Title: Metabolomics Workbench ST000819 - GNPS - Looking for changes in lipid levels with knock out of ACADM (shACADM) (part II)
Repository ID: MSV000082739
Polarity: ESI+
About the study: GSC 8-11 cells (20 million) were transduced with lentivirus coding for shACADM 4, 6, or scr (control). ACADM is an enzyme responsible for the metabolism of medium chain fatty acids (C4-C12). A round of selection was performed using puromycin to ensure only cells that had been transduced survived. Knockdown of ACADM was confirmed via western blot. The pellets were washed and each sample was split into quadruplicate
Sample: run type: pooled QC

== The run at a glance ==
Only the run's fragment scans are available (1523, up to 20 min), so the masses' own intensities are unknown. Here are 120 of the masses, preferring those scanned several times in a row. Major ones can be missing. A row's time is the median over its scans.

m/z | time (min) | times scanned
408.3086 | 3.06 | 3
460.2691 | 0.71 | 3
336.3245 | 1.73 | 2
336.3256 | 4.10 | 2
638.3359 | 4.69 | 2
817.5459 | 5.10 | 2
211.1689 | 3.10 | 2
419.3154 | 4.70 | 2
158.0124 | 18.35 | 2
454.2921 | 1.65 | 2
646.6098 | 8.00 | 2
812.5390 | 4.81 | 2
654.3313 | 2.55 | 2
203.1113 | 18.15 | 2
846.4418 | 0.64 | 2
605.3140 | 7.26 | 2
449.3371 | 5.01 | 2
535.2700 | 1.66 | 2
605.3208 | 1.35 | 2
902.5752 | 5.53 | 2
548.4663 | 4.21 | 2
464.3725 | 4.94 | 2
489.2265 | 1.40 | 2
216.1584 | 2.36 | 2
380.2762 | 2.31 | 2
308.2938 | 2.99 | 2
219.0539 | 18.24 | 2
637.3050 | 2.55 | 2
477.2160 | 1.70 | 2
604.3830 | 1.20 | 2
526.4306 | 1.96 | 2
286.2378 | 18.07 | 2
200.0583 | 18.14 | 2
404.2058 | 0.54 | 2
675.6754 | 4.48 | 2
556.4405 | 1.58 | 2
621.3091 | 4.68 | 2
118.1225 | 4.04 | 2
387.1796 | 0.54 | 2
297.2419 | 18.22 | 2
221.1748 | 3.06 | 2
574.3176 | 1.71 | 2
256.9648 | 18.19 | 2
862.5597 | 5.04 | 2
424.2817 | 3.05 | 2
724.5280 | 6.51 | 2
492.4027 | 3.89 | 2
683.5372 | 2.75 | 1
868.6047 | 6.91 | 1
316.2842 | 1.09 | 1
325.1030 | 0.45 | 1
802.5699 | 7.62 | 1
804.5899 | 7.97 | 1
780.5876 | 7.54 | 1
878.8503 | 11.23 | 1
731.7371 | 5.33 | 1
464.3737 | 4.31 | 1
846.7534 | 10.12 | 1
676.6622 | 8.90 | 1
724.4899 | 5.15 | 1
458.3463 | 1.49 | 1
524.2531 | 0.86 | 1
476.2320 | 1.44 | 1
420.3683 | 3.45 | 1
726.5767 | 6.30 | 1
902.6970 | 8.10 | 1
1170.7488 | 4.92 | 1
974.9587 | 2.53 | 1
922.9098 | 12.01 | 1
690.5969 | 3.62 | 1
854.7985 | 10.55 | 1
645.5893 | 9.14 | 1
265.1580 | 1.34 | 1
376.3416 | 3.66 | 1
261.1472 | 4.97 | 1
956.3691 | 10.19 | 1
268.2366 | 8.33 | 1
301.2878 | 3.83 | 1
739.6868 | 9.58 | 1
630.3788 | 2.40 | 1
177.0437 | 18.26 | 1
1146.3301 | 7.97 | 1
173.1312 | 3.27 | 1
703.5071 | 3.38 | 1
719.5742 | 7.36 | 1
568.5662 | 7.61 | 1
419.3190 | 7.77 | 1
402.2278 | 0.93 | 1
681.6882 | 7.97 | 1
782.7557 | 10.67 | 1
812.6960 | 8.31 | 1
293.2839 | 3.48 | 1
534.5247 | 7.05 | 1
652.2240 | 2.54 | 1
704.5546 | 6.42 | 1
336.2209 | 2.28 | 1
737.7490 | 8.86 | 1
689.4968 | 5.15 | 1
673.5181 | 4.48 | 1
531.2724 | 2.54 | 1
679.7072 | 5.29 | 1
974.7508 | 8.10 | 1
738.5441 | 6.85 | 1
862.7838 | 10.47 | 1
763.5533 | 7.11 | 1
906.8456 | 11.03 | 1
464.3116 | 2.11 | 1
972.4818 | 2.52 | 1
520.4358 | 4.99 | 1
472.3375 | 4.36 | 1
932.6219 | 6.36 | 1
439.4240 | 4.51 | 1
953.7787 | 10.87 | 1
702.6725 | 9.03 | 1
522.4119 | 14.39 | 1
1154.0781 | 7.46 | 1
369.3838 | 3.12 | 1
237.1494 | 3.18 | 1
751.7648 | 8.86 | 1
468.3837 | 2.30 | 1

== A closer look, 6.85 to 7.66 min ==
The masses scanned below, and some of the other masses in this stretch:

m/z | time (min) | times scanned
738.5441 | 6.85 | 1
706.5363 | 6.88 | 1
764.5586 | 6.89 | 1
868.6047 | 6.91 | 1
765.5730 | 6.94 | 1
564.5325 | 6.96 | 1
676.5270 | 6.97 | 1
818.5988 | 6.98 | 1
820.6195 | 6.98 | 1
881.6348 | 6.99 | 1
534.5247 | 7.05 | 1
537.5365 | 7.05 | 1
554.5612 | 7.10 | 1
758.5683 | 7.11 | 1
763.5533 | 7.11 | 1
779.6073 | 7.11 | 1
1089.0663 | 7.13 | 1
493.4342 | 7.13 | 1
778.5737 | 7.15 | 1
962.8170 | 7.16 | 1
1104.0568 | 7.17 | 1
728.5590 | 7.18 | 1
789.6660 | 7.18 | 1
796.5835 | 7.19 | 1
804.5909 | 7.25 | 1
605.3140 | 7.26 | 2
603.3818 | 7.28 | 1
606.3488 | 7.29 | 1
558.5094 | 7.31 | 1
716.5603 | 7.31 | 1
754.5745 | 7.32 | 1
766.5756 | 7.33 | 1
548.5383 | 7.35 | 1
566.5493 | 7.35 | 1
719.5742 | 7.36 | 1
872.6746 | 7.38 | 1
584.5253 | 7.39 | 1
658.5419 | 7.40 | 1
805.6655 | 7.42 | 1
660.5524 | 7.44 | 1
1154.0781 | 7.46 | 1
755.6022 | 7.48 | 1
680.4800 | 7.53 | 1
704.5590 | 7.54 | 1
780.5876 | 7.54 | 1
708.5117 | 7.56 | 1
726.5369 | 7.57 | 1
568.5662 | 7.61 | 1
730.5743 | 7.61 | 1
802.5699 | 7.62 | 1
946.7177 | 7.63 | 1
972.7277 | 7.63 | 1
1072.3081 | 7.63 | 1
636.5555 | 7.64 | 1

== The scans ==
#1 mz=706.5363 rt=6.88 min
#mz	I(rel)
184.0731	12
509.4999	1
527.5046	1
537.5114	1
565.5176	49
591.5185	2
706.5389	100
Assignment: The ion is C38H77NO8P+. Likely class: Glycerophospholipids.
Assigned peaks:
- 184.0731 = C5H15NO4P+
- 565.5176 = C36H69O4+ (C2H8NO4P lost)
- 706.5389 = C38H77NO8P+ (precursor)

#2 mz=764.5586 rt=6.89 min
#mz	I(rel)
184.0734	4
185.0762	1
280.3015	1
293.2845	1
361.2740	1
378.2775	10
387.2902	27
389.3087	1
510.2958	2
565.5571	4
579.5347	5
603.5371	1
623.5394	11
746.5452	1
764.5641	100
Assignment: The ion is C44H79NO7P+. Likely class: Glycerophospholipids.
Assigned peaks:
- 184.0734 = C5H15NO4P+
- 387.2902 = C25H39O3+
- 510.2958 = C27H45NO6P+
- 565.5571 = C37H73O3+ (C7H6NO4P lost)
- 579.5347 = C37H71O4+ (C7H8NO3P lost)
- 623.5394 = C42H71O3+ (C2H8NO4P lost)
- 746.5452 = C44H77NO6P+ (H2O lost)
- 764.5641 = C44H79NO7P+ (precursor)

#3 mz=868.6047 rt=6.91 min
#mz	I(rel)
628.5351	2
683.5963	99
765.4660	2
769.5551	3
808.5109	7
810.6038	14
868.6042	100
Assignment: [M+H]+ of PS 42:4, C48H86NO10P (rule-based lipid annotation).
Assigned peaks:
- 683.5963 = C45H79O4+ (C3H8NO6P lost)
- 868.6042 = C48H87NO10P+ (precursor)

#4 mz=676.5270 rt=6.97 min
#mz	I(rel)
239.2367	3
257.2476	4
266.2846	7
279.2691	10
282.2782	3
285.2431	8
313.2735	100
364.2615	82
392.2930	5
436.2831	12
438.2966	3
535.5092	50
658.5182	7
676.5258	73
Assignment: C37H74NO7P, [M+H]+: PE O-32:1 or an isomer (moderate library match). Class: ether phosphatidylethanolamine.
Assigned peaks:
- 239.2367 = C16H31O+
- 257.2476 = C16H33O2+
- 266.2846 = C18H36N+
- 285.2431 = C17H33O3+
- 313.2735 = C19H37O3+
- 438.2966 = C21H45NO6P+
- 676.5258 = C37H75NO7P+ (precursor)

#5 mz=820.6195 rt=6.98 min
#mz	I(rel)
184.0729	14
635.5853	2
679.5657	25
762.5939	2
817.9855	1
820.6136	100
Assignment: Level 3: PC O-40:6 | C48H86NO7P | [M+H]+. Sum composition; the individual chains are not resolved.
Assigned peaks:
- 184.0729 = C5H15NO4P+
- 820.6136 = C48H87NO7P+ (precursor)

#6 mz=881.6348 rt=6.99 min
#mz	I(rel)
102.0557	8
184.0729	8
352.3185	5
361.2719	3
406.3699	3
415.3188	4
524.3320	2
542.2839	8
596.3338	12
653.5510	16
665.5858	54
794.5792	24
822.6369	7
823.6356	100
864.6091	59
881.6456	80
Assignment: Precursor loses NH3 to 864.6091. Fragments with one fitting formula: 102.0557 C4H8NO2+.

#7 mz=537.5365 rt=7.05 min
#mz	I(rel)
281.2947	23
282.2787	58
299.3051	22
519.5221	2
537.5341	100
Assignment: Likely N-[2-(hexadecanoylamino)ethyl]hexadecanamide, CCCCCCCCCCCCCCCC(=O)NCCNC(=O)CCCCCCCCCCCCCCC or a close isomer (C34H68N2O2, [M+H]+). Likely class: Fatty Acyls.
Assigned peaks:
- 281.2947 = C18H37N2+
- 282.2787 = C18H36NO+
- 299.3051 = C18H39N2O+
- 537.5341 = C34H69N2O2+ (precursor)

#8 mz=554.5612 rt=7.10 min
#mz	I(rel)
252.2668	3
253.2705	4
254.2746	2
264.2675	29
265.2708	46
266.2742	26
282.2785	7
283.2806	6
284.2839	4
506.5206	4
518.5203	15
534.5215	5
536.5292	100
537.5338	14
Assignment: Elutes with scan 7, and the two masses fit one molecule, C34H68N2O2, as [M+H]+ there and [M+NH4]+ here. The ion is then C34H72N3O2+.
Assigned peaks:
- 264.2675 = C18H34N+
- 282.2785 = C18H36NO+

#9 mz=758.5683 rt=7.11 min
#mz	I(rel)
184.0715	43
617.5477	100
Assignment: The ion is C42H81NO8P+. Likely class: Glycerophospholipids.
Assigned peaks:
- 617.5477 = C40H73O4+ (C2H8NO4P lost)

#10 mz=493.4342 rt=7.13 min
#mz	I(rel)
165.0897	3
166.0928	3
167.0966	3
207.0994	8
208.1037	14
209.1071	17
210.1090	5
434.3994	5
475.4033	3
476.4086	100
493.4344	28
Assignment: Precursor loses NH3 to 476.4086. Tentative formulas, best first: C28H58N2NaO3+, score 0.10.

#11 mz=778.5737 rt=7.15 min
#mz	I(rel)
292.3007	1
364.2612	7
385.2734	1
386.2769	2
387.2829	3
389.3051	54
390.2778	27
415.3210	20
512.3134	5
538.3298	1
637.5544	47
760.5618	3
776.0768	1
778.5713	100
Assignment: C45H81NO7P+; most likely C45H80NO7P as [M+H]+. No structure assigned. Likely class: Glycerophospholipids.
Assigned peaks:
- 389.3051 = C25H41O3+
- 415.3210 = C27H43O3+
- 512.3134 = C27H47NO6P+
- 637.5544 = C43H73O3+ (C2H8NO4P lost)
- 760.5618 = C45H79NO6P+ (H2O lost)
- 778.5713 = C45H81NO7P+ (precursor)

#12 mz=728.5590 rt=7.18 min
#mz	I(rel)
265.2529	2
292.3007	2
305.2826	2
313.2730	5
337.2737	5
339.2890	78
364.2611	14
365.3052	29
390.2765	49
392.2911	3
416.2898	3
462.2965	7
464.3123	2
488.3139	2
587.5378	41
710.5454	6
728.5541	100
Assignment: C41H79NO7P+; most likely C41H78NO7P as [M+H]+. No structure assigned. Likely class: Glycerophospholipids.
Assigned peaks:
- 313.2730 = C19H37O3+
- 337.2737 = C21H37O3+
- 339.2890 = C21H39O3+
- 365.3052 = C23H41O3+
- 462.2965 = C23H45NO6P+
- 587.5378 = C39H71O3+ (C2H8NO4P lost)
- 710.5454 = C41H77NO6P+ (H2O lost)
- 728.5541 = C41H79NO7P+ (precursor)

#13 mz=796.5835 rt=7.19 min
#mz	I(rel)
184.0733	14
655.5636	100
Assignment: The ion is C45H83NO8P+. Likely class: Glycerophospholipids.
Assigned peaks:
- 184.0733 = C5H15NO4P+
- 655.5636 = C43H75O4+ (C2H8NO4P lost)

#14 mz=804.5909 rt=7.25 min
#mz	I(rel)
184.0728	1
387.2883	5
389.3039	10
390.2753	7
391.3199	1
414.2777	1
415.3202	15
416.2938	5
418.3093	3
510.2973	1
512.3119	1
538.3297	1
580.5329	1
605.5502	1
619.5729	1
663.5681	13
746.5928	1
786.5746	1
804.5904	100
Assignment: The ion is C47H83NO7P+. Likely class: Glycerophospholipids.
Assigned peaks:
- 184.0728 = C5H15NO4P+
- 387.2883 = C25H39O3+
- 389.3039 = C25H41O3+
- 390.2753 = C20H41NO4P+
- 391.3199 = C25H43O3+
- 415.3202 = C27H43O3+
- 512.3119 = C27H47NO6P+
- 538.3297 = C29H49NO6P+
- 580.5329 = C36H70NO4+
- 605.5502 = C39H73O4+ (C8H10NO3P lost)
- 786.5746 = C47H81NO6P+ (H2O lost)
- 804.5904 = C47H83NO7P+ (precursor)

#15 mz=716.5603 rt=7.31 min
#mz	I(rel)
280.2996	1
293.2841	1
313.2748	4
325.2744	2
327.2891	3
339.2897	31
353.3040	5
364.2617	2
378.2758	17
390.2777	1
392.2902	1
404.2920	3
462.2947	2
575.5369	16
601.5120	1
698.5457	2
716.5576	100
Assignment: C40H79NO7P+; most likely C40H78NO7P as [M+H]+. No structure assigned. Likely class: Glycerophospholipids.
Assigned peaks:
- 293.2841 = C20H37O+
- 313.2748 = C19H37O3+
- 325.2744 = C20H37O3+
- 327.2891 = C20H39O3+
- 339.2897 = C21H39O3+
- 353.3040 = C22H41O3+
- 378.2758 = C19H41NO4P+
- 404.2920 = C21H43NO4P+
- 462.2947 = C23H45NO6P+
- 575.5369 = C38H71O3+ (C2H8NO4P lost)
- 698.5457 = C40H77NO6P+ (H2O lost)
- 716.5576 = C40H79NO7P+ (precursor)

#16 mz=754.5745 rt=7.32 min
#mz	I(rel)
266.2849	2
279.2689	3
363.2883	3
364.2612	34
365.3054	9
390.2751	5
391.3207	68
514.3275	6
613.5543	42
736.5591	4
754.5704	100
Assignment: C43H81NO7P+; most likely C43H80NO7P as [M+H]+. No structure assigned. Likely class: Glycerophospholipids.
Assigned peaks:
- 365.3054 = C23H41O3+
- 390.2751 = C20H41NO4P+
- 391.3207 = C25H43O3+
- 514.3275 = C27H49NO6P+
- 613.5543 = C41H73O3+ (C2H8NO4P lost)
- 736.5591 = C43H79NO6P+ (H2O lost)
- 754.5704 = C43H81NO7P+ (precursor)

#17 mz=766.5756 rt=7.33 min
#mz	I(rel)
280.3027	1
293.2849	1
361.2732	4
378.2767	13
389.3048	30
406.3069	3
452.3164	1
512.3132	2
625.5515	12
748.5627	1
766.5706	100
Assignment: The ion is C44H81NO7P+. Likely class: Glycerophospholipids.
Assigned peaks:
- 361.2732 = C23H37O3+
- 389.3048 = C25H41O3+
- 406.3069 = C21H45NO4P+
- 512.3132 = C27H47NO6P+
- 625.5515 = C42H73O3+ (C2H8NO4P lost)
- 748.5627 = C44H79NO6P+ (H2O lost)
- 766.5706 = C44H81NO7P+ (precursor)

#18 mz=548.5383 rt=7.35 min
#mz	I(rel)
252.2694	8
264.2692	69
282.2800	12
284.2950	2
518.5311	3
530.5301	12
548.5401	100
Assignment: The ion is C36H70NO2+. Likely class: Sphingolipids.
Assigned peaks:
- 252.2694 = C17H34N+
- 264.2692 = C18H34N+
- 282.2800 = C18H36NO+
- 518.5311 = C35H68NO+ (CH2O lost)
- 530.5301 = C36H68NO+ (H2O lost)
- 548.5401 = C36H70NO2+ (precursor)

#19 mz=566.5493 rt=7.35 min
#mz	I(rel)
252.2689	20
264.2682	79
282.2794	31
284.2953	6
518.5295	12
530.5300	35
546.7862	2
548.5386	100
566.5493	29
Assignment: Level 3: Cer 18:1;O2/18:0 | C36H71NO3 | [M+H]+. Double-bond positions are not determined.
Assigned peaks:
- 252.2689 = C17H34N+
- 264.2682 = C18H34N+
- 282.2794 = C18H36NO+
- 284.2953 = C18H38NO+
- 518.5295 = C35H68NO+ (CH4O2 lost)
- 530.5300 = C36H68NO+ (2 H2O lost)
- 548.5386 = C36H70NO2+ (H2O lost)
- 566.5493 = C36H72NO3+ (precursor)

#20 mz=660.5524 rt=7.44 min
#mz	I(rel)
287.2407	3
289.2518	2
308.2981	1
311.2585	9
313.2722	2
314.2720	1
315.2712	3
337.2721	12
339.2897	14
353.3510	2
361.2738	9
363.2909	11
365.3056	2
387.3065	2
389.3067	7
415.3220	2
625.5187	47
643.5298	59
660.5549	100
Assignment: C41H74NO5+; most likely C41H70O5 as [M+NH4]+. No structure assigned. Likely class: Glycerolipids.
Assigned peaks:
- 311.2585 = C19H35O3+
- 337.2721 = C21H37O3+
- 339.2897 = C21H39O3+
- 361.2738 = C23H37O3+
- 363.2909 = C23H39O3+
- 389.3067 = C25H41O3+
- 625.5187 = C41H69O4+ (H2O + NH3 lost)
- 643.5298 = C41H71O5+ (NH3 lost)
- 660.5549 = C41H74NO5+ (precursor)

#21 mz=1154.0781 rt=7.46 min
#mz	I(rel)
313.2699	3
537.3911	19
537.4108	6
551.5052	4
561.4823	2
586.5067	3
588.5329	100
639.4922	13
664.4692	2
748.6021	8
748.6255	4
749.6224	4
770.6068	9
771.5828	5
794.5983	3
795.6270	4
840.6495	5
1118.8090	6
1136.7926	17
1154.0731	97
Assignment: Best ion formula, uncertain: C72H142N2NaO6+. This ion alone may not settle the call.

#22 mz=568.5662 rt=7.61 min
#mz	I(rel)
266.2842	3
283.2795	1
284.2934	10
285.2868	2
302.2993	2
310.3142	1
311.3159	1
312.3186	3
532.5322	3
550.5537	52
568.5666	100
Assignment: Precursor loses H2O to 550.5537. Tentative formulas, best first: C36H74NO3+, score 0.95. If right, neutral C36H73NO3, [M+H]+. Under C36H74NO3+: fragment formulas: 550.5537 C36H72NO2+, 284.2934 C18H38NO+, 266.2842 C18H36N+.

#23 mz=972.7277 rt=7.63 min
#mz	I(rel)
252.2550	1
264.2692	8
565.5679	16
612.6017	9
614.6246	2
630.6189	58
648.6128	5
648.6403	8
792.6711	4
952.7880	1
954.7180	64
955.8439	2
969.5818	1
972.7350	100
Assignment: A weak lead: Hex2Cer 42:2;O2, C54H101NO13, [M+H]+.
Assigned peaks:
- 264.2692 = C18H34N+
- 565.5679 = C41H73+
- 630.6189 = C42H80NO2+
- 792.6711 = C48H90NO7+ (C6H12O6 lost)
- 954.7180 = C54H100NO12+ (H2O lost)
- 972.7350 = C54H102NO13+ (precursor)

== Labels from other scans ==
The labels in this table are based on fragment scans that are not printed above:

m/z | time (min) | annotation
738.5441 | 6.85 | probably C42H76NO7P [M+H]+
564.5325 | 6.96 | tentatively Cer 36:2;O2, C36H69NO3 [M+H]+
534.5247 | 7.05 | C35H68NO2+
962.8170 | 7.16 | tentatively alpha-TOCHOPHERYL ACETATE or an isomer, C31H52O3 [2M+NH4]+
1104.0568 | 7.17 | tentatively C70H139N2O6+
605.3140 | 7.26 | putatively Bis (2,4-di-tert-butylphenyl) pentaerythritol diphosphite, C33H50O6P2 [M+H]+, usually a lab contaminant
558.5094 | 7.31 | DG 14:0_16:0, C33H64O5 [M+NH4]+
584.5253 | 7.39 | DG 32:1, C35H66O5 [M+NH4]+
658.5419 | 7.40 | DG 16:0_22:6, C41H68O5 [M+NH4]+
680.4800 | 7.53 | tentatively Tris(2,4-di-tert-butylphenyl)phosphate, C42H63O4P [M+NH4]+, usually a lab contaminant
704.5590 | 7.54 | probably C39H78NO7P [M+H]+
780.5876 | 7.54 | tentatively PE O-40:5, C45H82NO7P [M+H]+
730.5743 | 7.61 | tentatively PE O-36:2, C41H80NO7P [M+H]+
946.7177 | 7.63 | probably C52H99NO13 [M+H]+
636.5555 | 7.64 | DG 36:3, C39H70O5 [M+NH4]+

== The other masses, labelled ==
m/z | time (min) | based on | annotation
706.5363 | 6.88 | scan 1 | C38H77NO8P+
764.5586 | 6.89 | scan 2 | C44H79NO7P+
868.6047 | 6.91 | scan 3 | PS 42:4, C48H86NO10P [M+H]+
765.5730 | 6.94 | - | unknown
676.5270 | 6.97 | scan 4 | tentatively PE O-32:1 or an isomer, C37H74NO7P [M+H]+
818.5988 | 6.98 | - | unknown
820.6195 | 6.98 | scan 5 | PC O-40:6, C48H86NO7P [M+H]+
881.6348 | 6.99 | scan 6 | unknown
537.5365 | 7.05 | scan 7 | likely N-[2-(hexadecanoylamino)ethyl]hexadecanamide or an isomer, C34H68N2O2 [M+H]+, usually a lab contaminant
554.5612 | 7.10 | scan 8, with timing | probably [M+NH4]+ of the molecule that gives 537.5365 (likely N-[2-(hexadecanoylamino)ethyl]hexadecanamide or an isomer), usually a lab contaminant
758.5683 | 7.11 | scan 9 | C42H81NO8P+
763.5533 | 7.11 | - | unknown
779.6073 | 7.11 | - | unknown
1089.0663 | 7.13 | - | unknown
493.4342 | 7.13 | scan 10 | unknown
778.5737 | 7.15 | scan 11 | probably C45H80NO7P [M+H]+
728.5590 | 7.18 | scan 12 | probably C41H78NO7P [M+H]+
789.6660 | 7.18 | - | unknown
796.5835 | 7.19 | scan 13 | C45H83NO8P+
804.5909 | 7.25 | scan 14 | C47H83NO7P+
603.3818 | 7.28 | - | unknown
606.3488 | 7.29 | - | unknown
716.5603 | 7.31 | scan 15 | probably C40H78NO7P [M+H]+
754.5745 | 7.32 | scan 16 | probably C43H80NO7P [M+H]+
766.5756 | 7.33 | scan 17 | C44H81NO7P+
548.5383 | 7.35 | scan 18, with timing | probably [M+H-H2O]+ of the molecule that gives 566.5493 (Cer 18:1;O2/18:0)
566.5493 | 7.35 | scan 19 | Cer 18:1;O2/18:0, C36H71NO3 [M+H]+
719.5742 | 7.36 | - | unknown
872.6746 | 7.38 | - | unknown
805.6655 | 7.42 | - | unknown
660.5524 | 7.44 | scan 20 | probably C41H70O5 [M+NH4]+
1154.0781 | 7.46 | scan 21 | tentatively C72H142N2NaO6+
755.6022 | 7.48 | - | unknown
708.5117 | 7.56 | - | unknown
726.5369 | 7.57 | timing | probably [M+Na]+ of the molecule that gives 704.5590 (C39H78NO7P)
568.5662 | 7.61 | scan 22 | unknown
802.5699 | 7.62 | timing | probably [M+Na]+ of the molecule that gives 780.5876 (tentatively PE O-40:5)
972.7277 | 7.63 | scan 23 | tentatively Hex2Cer 42:2;O2, C54H101NO13 [M+H]+
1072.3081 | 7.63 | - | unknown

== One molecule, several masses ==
- At 7.05 min, 2 masses probably come from one molecule, likely N-[2-(hexadecanoylamino)ethyl]hexadecanamide or an isomer (C34H68N2O2), usually a lab contaminant: 537.5365 [M+H]+ and 554.5612 [M+NH4]+.
- At 7.35 min, 2 masses probably come from one molecule, Cer 18:1;O2/18:0 (C36H71NO3): 566.5493 [M+H]+ and 548.5383 [M+H-H2O]+.
- At 7.54 min, 2 masses probably come from one molecule, C39H78NO7P: 704.5590 [M+H]+ and 726.5369 [M+Na]+.
- At 7.54 min, 2 masses probably come from one molecule, tentatively PE O-40:5 (C45H82NO7P): 780.5876 [M+H]+ and 802.5699 [M+Na]+.